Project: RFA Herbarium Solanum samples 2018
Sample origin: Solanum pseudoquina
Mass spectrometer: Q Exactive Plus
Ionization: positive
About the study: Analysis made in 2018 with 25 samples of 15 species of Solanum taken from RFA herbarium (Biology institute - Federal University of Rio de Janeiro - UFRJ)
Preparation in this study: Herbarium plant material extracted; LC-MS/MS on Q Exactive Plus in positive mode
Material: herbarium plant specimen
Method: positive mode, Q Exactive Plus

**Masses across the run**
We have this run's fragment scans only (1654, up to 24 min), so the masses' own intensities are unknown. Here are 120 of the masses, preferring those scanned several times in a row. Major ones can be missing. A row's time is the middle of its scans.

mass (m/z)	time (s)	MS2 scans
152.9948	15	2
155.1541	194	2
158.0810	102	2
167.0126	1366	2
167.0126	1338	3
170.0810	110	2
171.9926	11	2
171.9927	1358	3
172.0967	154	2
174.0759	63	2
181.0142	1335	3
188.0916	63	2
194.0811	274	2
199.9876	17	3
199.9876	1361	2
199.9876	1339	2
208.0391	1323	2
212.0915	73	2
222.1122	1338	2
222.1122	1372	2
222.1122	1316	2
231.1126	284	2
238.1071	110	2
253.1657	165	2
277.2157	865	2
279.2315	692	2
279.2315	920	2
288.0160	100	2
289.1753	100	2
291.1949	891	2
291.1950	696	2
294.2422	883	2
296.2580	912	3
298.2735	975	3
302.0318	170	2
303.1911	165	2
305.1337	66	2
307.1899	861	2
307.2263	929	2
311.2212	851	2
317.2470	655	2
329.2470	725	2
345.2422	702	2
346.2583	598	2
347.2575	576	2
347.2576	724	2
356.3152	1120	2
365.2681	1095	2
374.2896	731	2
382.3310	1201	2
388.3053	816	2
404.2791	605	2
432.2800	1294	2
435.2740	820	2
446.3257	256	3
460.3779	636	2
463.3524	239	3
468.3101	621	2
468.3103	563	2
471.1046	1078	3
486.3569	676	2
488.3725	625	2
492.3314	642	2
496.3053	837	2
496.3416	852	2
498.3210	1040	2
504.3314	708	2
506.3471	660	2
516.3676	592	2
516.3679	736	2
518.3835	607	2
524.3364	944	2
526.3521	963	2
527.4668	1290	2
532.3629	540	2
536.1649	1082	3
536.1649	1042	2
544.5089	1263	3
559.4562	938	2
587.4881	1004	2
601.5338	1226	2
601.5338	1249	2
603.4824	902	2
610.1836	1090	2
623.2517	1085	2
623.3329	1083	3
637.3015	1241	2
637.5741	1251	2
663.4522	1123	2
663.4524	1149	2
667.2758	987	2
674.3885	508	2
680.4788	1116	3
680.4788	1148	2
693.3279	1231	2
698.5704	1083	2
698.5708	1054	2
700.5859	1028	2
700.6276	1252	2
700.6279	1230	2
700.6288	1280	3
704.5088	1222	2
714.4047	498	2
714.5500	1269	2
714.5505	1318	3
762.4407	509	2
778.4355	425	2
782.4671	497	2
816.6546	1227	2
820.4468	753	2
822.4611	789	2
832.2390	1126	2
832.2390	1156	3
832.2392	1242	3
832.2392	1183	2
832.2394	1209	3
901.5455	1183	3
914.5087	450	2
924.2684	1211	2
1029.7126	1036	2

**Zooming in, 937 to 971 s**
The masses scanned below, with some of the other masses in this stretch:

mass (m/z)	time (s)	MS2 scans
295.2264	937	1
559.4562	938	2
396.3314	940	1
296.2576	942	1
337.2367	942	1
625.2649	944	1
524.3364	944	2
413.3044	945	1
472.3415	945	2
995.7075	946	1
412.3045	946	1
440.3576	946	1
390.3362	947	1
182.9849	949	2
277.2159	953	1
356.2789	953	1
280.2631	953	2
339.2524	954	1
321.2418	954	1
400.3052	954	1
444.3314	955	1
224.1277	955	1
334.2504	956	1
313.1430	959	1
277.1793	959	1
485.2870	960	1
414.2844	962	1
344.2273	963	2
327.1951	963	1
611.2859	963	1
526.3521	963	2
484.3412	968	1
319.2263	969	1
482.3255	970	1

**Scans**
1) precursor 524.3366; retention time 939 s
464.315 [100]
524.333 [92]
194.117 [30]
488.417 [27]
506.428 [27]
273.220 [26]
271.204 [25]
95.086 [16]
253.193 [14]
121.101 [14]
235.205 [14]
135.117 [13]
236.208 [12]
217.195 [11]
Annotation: Neutral losses: C2H4O2 to 464.315. By mass alone: 135.117 C10H15+, 121.101 C9H13+, 95.086 C7H11+. Formula candidates: C32H46NO5+ 0.47. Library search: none.

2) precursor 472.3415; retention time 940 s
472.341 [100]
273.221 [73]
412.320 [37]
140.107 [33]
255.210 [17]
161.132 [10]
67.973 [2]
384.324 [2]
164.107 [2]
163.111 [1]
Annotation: The ion is C29H46NO4+. Estimated probability 1.00. Class: Steroids and steroid derivatives.
Peak assignments:
  140.107 C8H14NO+
  161.132 C12H17+
  255.210 C19H27+
  273.221 C19H29O+ (C10H17NO3 lost)
  412.320 C27H42NO2+ (C2H4O2 lost)
  472.341 C29H46NO4+ precursor

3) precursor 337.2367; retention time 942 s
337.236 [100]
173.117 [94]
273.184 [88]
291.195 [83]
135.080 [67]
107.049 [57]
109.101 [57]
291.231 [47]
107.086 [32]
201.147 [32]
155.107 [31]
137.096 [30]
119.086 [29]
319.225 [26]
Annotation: The ion is C20H33O4+. Estimated probability 0.99.
Peak assignments:
  107.049 C7H7O+
  107.086 C8H11+
  109.101 C8H13+
  119.086 C9H11+
  135.080 C9H11O+
  137.096 C9H13O+
  155.107 C9H15O2+ (C11H18O2 lost)
  173.117 C9H17O3+ (C11H16O lost)
  201.147 C11H21O3+ (C9H12O lost)
  273.184 C18H25O2+
  291.195 C18H27O3+ (C2H6O lost)
  291.231 C19H31O2+ (CH2O2 lost)
  337.236 C20H33O4+ precursor

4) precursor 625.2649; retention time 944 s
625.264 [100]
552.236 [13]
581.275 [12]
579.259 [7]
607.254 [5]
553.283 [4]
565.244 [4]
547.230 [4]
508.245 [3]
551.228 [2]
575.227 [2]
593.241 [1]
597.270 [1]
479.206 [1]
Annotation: C35H37N4O7+; most likely C35H36N4O7 as [M+H]+. No structure assigned. Estimated probability 0.98. Class: Tetrapyrroles and derivatives.
Peak assignments:
  547.230 C30H33N3O7+•
  551.228 C32H31N4O5+ (C3H6O2 lost)
  565.244 C33H33N4O5+ (C2H4O2 lost)
  575.227 C34H31N4O5+
  579.259 C34H35N4O5+ (CH2O2 lost)
  581.275 C34H37N4O5+ (CO2 lost)
  597.270 C34H37N4O6+ (CO lost)
  607.254 C35H35N4O6+ (H2O lost)
  625.264 C35H37N4O7+ precursor

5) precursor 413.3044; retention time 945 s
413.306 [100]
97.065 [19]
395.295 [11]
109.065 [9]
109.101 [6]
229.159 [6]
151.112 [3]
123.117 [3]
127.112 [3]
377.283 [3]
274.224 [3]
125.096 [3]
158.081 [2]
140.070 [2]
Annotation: C27H41O3+; most likely C27H40O3 as [M+H]+. No structure assigned. Estimated probability 0.84. Class: Steroids and steroid derivatives.
Peak assignments:
  97.065 C6H9O+
  109.065 C7H9O+
  109.101 C8H13+
  123.117 C9H15+
  125.096 C8H13O+
  127.112 C8H15O+
  151.112 C10H15O+
  229.159 C16H21O+ (C11H20O2 lost)
  377.283 C27H37O+ (2 H2O lost)
  413.306 C27H41O3+ precursor

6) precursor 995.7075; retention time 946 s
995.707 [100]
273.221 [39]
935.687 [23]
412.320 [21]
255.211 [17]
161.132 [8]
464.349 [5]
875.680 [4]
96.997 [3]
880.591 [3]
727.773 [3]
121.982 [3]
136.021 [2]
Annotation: Neutral losses: C2H4O2 to 935.687. By mass alone: 161.132 C12H17+. Formula: undetermined. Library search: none.

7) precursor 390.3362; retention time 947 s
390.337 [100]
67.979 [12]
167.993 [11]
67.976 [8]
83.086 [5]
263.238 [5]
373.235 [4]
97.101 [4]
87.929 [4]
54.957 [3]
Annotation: Tentative composition C25H44NO2+.

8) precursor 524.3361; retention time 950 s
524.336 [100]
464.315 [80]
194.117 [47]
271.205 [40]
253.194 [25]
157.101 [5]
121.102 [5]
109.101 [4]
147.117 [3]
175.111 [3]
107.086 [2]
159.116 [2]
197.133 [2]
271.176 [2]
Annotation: Tentative composition C32H46NO5+. Estimated probability 0.79.
Peak assignments:
  109.101 C8H13+
  121.102 C9H13+
  147.117 C11H15+
  157.101 C12H13+
  194.117 C11H16NO2+
  253.194 C19H25+
  271.205 C19H27O+
  464.315 C30H42NO3+ (C2H4O2 lost)
  524.336 C32H46NO5+ precursor

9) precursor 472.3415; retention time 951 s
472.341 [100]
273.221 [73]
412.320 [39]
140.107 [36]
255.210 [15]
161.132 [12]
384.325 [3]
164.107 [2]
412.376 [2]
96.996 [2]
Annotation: The ion is C29H46NO4+. Estimated probability 1.00.
Peak assignments:
  140.107 C8H14NO+
  161.132 C12H17+
  255.210 C19H27+
  273.221 C19H29O+ (C10H17NO3 lost)
  412.320 C27H42NO2+ (C2H4O2 lost)
  472.341 C29H46NO4+ precursor

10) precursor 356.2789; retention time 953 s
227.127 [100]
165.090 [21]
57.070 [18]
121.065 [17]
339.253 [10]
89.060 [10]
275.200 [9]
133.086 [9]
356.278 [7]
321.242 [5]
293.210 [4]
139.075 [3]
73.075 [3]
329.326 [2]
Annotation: The ion is C20H38NO4+. Estimated probability 1.00. Class: Benzene and substituted derivatives.
Peak assignments:
  57.070 C4H9+
  121.065 C8H9O+
  165.090 C10H13O2+
  227.127 C12H19O4+ (C8H19N lost)
  275.200 C18H27O2+
  321.242 C20H33O3+ (H2O + NH3 lost)
  339.253 C20H35O4+ (NH3 lost)
  356.278 C20H38NO4+ precursor

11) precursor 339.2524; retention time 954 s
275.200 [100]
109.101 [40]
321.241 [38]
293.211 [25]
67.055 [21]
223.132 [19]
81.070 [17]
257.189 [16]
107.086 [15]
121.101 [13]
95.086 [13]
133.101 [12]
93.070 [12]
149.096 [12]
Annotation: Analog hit: FA 18:2;O3 | [M+H-H2O]+ | delta +28.0313 | +C2H4. That gives C20H35O4+. Treat the relationship as a lead only.
Peak assignments:
  67.055 C5H7+
  81.070 C6H9+
  93.070 C7H9+
  95.086 C7H11+
  107.086 C8H11+
  109.101 C8H13+
  121.101 C9H13+
  133.101 C10H13+
  149.096 C10H13O+ (C10H22O3 lost)
  257.189 C18H25O+
  275.200 C18H27O2+
  293.211 C18H29O3+ (C2H6O lost)
  321.241 C20H33O3+ (H2O lost)

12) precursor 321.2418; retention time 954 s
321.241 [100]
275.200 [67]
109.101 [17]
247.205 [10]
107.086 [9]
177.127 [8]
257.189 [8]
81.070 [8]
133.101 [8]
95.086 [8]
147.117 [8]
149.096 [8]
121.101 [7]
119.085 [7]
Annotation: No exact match. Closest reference: FA 18:2;O3 ([M+H-2H2O]+ 293.2111), shifted by +28.0313 (+C2H4). That gives C20H33O3+. Most simply C2H4 more (chain two carbons longer, or two methyls), position undetermined. The scaffold is a hypothesis.
Peak assignments:
  81.070 C6H9+
  95.086 C7H11+
  107.086 C8H11+
  109.101 C8H13+
  119.085 C9H11+
  121.101 C9H13+
  133.101 C10H13+ (C10H20O3 lost)
  147.117 C11H15+ (C9H18O3 lost)
  149.096 C10H13O+ (C10H20O2 lost)
  177.127 C12H17O+ (C8H16O2 lost)
  247.205 C17H27O+ (C3H6O2 lost)
  257.189 C18H25O+
  275.200 C18H27O2+ (C2H6O lost)
  321.241 C20H33O3+ precursor

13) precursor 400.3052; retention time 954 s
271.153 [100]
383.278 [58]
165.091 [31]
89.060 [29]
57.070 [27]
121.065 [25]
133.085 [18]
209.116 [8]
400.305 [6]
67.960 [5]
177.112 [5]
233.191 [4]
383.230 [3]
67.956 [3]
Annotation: [M+NH4]+ of C22H38O5, probably Triton X-45(n=4), CC(C)(C)CC(C)(C)c1ccc(OCCOCCOCCOCCO)cc1. Estimated probability 0.79. Class: Benzene and substituted derivatives.
Peak assignments:
  57.070 C4H9+ (*C(C)(C)C)
  121.065 C8H9O+
  165.091 C10H13O2+
  209.116 C12H17O3+
  271.153 C14H23O5+ (*c1ccc(OCCOCCOCCOCCO)cc1)
  383.278 C22H39O5+ (NH3 lost)
  400.305 C22H42NO5+ precursor
Structure candidates for C22H38O5 [M+NH4]+, most likely first:
  Triton X-45(n=4), CC(C)(C)CC(C)(C)c1ccc(OCCOCCOCCOCCO)cc1 (0.79)
  other (0.21)

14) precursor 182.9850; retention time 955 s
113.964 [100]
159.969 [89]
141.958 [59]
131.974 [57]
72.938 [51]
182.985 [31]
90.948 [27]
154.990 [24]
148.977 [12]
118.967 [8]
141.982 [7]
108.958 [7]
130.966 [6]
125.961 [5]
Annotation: Reads as inorganic or metal-containing ion. Estimated probability 0.80.

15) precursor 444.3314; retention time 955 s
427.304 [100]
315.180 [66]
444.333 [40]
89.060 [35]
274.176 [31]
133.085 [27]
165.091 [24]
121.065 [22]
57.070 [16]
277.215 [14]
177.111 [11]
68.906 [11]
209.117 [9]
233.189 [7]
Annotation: [M+NH4]+ of C24H42O6, probably CC(C)(C)CC(C)(C)c1ccc(OCCOCCOCCOCCOCCO)cc1. Estimated probability 0.72. Class: Benzene and substituted derivatives.
Peak assignments:
  57.070 C4H9+ (*C(C)(C)C)
  121.065 C8H9O+
  165.091 C10H13O2+
  209.117 C12H17O3+
  233.189 C16H25O+ (*CCOc1ccc(C(C)(C)CC(C)(C)C)cc1)
  315.180 C16H27O6+ (*c1ccc(OCCOCCOCCOCCOCCO)cc1)
  427.304 C24H43O6+ (NH3 lost)
  444.333 C24H46NO6+ precursor
Structure candidates for C24H42O6 [M+NH4]+, most likely first:
  CC(C)(C)CC(C)(C)c1ccc(OCCOCCOCCOCCOCCO)cc1 (0.72)
  CCCCCC(C)(C)c1ccc(OCCOCCOCCOCCOCCO)cc1 (0.03)
  other (0.25)

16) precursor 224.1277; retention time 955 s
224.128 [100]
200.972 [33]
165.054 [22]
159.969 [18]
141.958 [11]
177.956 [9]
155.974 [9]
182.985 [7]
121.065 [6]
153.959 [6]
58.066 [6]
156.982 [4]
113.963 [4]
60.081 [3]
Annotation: Tentative composition C12H18NO3+.

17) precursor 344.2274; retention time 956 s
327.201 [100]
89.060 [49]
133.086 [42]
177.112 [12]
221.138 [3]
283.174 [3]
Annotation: Best structure, with high confidence: heptaethylene glycol, OCCOCCOCCOCCOCCOCCOCCO (C14H30O8, [M+NH4]+). Estimated probability 0.94. Class: Organooxygen compounds.
Peak assignments:
  89.060 C4H9O2+ (*CCOCCO)
  133.086 C6H13O3+ (*CCOCCOCCO)
  177.112 C8H17O4+ (*CCOCCOCCOCCO)
  327.201 C14H31O8+ (NH3 lost)
Structure candidates for C14H30O8 [M+NH4]+, most likely first:
  heptaethylene glycol, OCCOCCOCCOCCOCCOCCOCCO (0.94)
  other (0.06)

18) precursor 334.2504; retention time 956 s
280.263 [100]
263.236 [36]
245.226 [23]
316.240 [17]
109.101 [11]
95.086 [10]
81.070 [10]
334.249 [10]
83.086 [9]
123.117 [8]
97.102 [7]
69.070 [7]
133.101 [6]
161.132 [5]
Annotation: Neutral losses: H2O to 316.240. By mass alone: 161.132 C12H17+, 133.101 C10H13+, 123.117 C9H15+, 109.101 C8H13+, 97.102 C7H13+, 95.086 C7H11+, 83.086 C6H11+, 81.070 C6H9+. Formula: undetermined. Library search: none.

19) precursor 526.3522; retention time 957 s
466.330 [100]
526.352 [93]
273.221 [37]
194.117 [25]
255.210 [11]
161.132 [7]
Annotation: Tentative composition C32H48NO5+. Estimated probability 0.88.
Peak assignments:
  161.132 C12H17+
  194.117 C11H16NO2+
  255.210 C19H27+
  273.221 C19H29O+
  466.330 C30H44NO3+ (C2H4O2 lost)
  526.352 C32H48NO5+ precursor

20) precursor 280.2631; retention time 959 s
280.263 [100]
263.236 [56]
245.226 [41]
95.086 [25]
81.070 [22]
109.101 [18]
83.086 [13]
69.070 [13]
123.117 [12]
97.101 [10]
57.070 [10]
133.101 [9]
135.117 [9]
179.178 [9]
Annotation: The ion is C18H34NO+. Estimated probability 0.98.
Peak assignments:
  57.070 C4H9+
  69.070 C5H9+
  81.070 C6H9+ (C12H25NO lost)
  83.086 C6H11+ (C12H23NO lost)
  95.086 C7H11+ (C11H23NO lost)
  97.101 C7H13+ (C11H21NO lost)
  109.101 C8H13+ (C10H21NO lost)
  123.117 C9H15+ (C9H19NO lost)
  133.101 C10H13+
  135.117 C10H15+ (C8H19NO lost)
  179.178 C13H23+ (C5H11NO lost)
  245.226 C18H29+ (H2O + NH3 lost)
  263.236 C18H31O+ (NH3 lost)
  280.263 C18H34NO+ precursor

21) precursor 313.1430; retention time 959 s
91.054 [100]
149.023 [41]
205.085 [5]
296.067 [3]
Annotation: The ion is C19H21O4+. Estimated probability 1.00. Class: Benzene and substituted derivatives.
Peak assignments:
  91.054 C7H7+
  149.023 C8H5O3+ (C11H16O lost)
  205.085 C12H13O3+ (C7H8O lost)

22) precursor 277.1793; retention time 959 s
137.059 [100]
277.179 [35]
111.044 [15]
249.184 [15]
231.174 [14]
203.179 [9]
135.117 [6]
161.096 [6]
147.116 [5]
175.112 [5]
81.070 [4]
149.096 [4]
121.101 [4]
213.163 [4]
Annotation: The ion is C17H25O3+. Estimated probability 1.00.
Peak assignments:
  81.070 C6H9+ (C11H16O3 lost)
  111.044 C6H7O2+ (C11H18O lost)
  135.117 C10H15+ (C7H10O3 lost)
  137.059 C8H9O2+ (C9H16O lost)
  147.116 C11H15+ (C6H10O3 lost)
  149.096 C10H13O+ (C7H12O2 lost)
  161.096 C11H13O+ (C6H12O2 lost)
  175.112 C12H15O+ (C5H10O2 lost)
  203.179 C15H23+ (C2H2O3 lost)
  231.174 C16H23O+ (CH2O2 lost)
  249.184 C16H25O2+ (CO lost)
  277.179 C17H25O3+ precursor

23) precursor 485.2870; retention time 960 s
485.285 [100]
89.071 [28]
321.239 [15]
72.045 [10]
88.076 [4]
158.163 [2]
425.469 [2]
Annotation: The ion is C22H46O9P+. This scan alone may not settle the call.

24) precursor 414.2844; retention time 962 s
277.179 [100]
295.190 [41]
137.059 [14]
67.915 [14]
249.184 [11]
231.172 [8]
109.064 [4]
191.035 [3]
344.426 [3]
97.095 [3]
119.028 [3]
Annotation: C22H40NO6+; most likely C22H36O6 as [M+NH4]+. No structure assigned. Much of the strong signal is not assigned to this ion.

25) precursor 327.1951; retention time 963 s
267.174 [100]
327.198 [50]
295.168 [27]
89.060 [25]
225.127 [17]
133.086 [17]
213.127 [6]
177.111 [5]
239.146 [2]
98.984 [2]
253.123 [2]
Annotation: The ion is C21H27O3+. Estimated probability 1.00.
Peak assignments:
  213.127 C15H17O+ (C6H10O2 lost)
  225.127 C16H17O+ (C5H10O2 lost)
  267.174 C19H23O+ (C2H4O2 lost)
  295.168 C20H23O2+ (CH4O lost)
  327.198 C21H27O3+ precursor
Structure candidates, most likely first:
  COC(=O)C1(C)CCCC2(C)C1=CC(=O)c1cc(C(C)C)ccc12 as [M+H]+ (0.44)
  COC(=O)C1(C)CCCC2(C)c3ccc(C(C)C)cc3C(=O)C(O)C12 as [M+H-H2O]+ (0.16)
  other (0.40)

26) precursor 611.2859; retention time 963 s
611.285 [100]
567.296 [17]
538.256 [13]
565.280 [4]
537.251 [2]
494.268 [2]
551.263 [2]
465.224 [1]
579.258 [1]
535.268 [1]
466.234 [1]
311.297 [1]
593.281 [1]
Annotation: C35H39N4O6+; most likely C35H38N4O6 as [M+H]+. No structure assigned. Estimated probability 0.95. Class: Tetrapyrroles and derivatives.
Peak assignments:
  466.234 C26H32N3O5+ (C9H7NO lost)
  494.268 C33H36NO3+ (C2H3N3O3 lost)
  537.251 C34H35NO5+•
  538.256 C32H34N4O4+•
  551.263 C33H35N4O4+ (C2H4O2 lost)
  565.280 C34H37N4O4+ (CH2O2 lost)
  567.296 C34H39N4O4+ (CO2 lost)
  611.285 C35H39N4O6+ precursor
Structure candidates for C35H38N4O6 [M+H]+, most likely first:
  CCC1c2cc3[nH]c4c(c3C)C(=O)C(C(=O)O)c4c3nc(cc4[nH]c(cc(n2)C1C)c(C(C)=O)c4C)C(C)C3CCC(=O)OC (0.13)
  C=Cc1c(C)c2cc3nc(c(CC(=O)O)c4[nH]c(c(C)c5nc(cc1[nH]2)C(C)=C5CC)c(C)c4C(=O)O)C(CCC(=O)O)C3C (0.07)
  C=Cc1c(C)c2cc3nc(c(CC(=O)OC)c4nc(cc5[nH]c(cc1[nH]2)c(C)c5CC)C(C)=C4C(=O)O)C(CCC(=O)O)C3C (0.05)
  C=CC1=C(C)c2cc3nc(c(CC(=O)O)c4[nH]c(cc5[nH]c(cc1n2)c(C)c5CC)c(C)c4C(=O)O)C(CCC(=O)O)C3CC (0.04)
  CCC1=C(C)C2=NC1=CC1=NC(=C(CC(=O)O)C3=NC(=CC4=NC(=C2)C(CC)=C4C)C(C)C3CCC(=O)OC)C(C(=O)O)=C1C (in silico) (0.03)
  other (0.68)

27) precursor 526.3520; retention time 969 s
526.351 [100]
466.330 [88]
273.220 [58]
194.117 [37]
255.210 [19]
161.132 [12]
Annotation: Tentative composition C32H48NO5+. Estimated probability 0.88.
Peak assignments:
  161.132 C12H17+
  194.117 C11H16NO2+
  255.210 C19H27+
  273.220 C19H29O+
  466.330 C30H44NO3+ (C2H4O2 lost)
  526.351 C32H48NO5+ precursor

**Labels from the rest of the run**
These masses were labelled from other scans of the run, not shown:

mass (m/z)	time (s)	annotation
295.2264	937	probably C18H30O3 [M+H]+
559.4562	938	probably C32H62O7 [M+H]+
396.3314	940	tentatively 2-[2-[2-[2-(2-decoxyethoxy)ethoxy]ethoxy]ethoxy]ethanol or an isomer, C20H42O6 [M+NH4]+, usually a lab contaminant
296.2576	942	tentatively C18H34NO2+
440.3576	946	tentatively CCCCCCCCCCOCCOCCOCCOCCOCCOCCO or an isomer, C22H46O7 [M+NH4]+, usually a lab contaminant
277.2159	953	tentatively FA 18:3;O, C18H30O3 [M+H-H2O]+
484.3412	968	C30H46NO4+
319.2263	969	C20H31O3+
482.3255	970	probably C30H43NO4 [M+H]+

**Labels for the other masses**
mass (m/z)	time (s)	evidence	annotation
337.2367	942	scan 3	C20H33O4+
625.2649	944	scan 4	probably C35H36N4O7 [M+H]+
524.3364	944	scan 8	tentatively C32H46NO5+
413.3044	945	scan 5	probably C27H40O3 [M+H]+
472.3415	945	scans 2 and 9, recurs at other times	C29H46NO4+ (perhaps background, or a peak's tail)
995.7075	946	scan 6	unknown
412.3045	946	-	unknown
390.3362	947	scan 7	tentatively C25H44NO2+
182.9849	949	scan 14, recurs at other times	probably an inorganic or metal-containing ion (perhaps background, or a peak's tail)
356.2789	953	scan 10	C20H38NO4+
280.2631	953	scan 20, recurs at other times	C18H34NO+ (perhaps background, or a peak's tail)
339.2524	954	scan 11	C20H35O4+
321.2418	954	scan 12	C20H33O3+
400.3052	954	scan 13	likely Triton X-45(n=4), C22H38O5 [M+NH4]+, usually a lab contaminant
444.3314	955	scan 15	likely CC(C)(C)CC(C)(C)c1ccc(OCCOCCOCCOCCOCCO)cc1, C24H42O6 [M+NH4]+, usually a lab contaminant
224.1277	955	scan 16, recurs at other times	tentatively C12H18NO3+ (perhaps background, or a peak's tail)
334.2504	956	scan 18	unknown
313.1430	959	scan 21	C19H21O4+
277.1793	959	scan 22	C17H25O3+
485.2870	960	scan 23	probably C22H46O9P+
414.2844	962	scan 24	probably C22H36O6 [M+NH4]+ (the spectrum may be mixed)
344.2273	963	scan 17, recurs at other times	heptaethylene glycol, C14H30O8 [M+NH4]+, usually a lab contaminant (perhaps background, or a peak's tail)
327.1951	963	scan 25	C21H27O3+
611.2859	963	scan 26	probably C35H38N4O6 [M+H]+
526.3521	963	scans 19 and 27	tentatively C32H48NO5+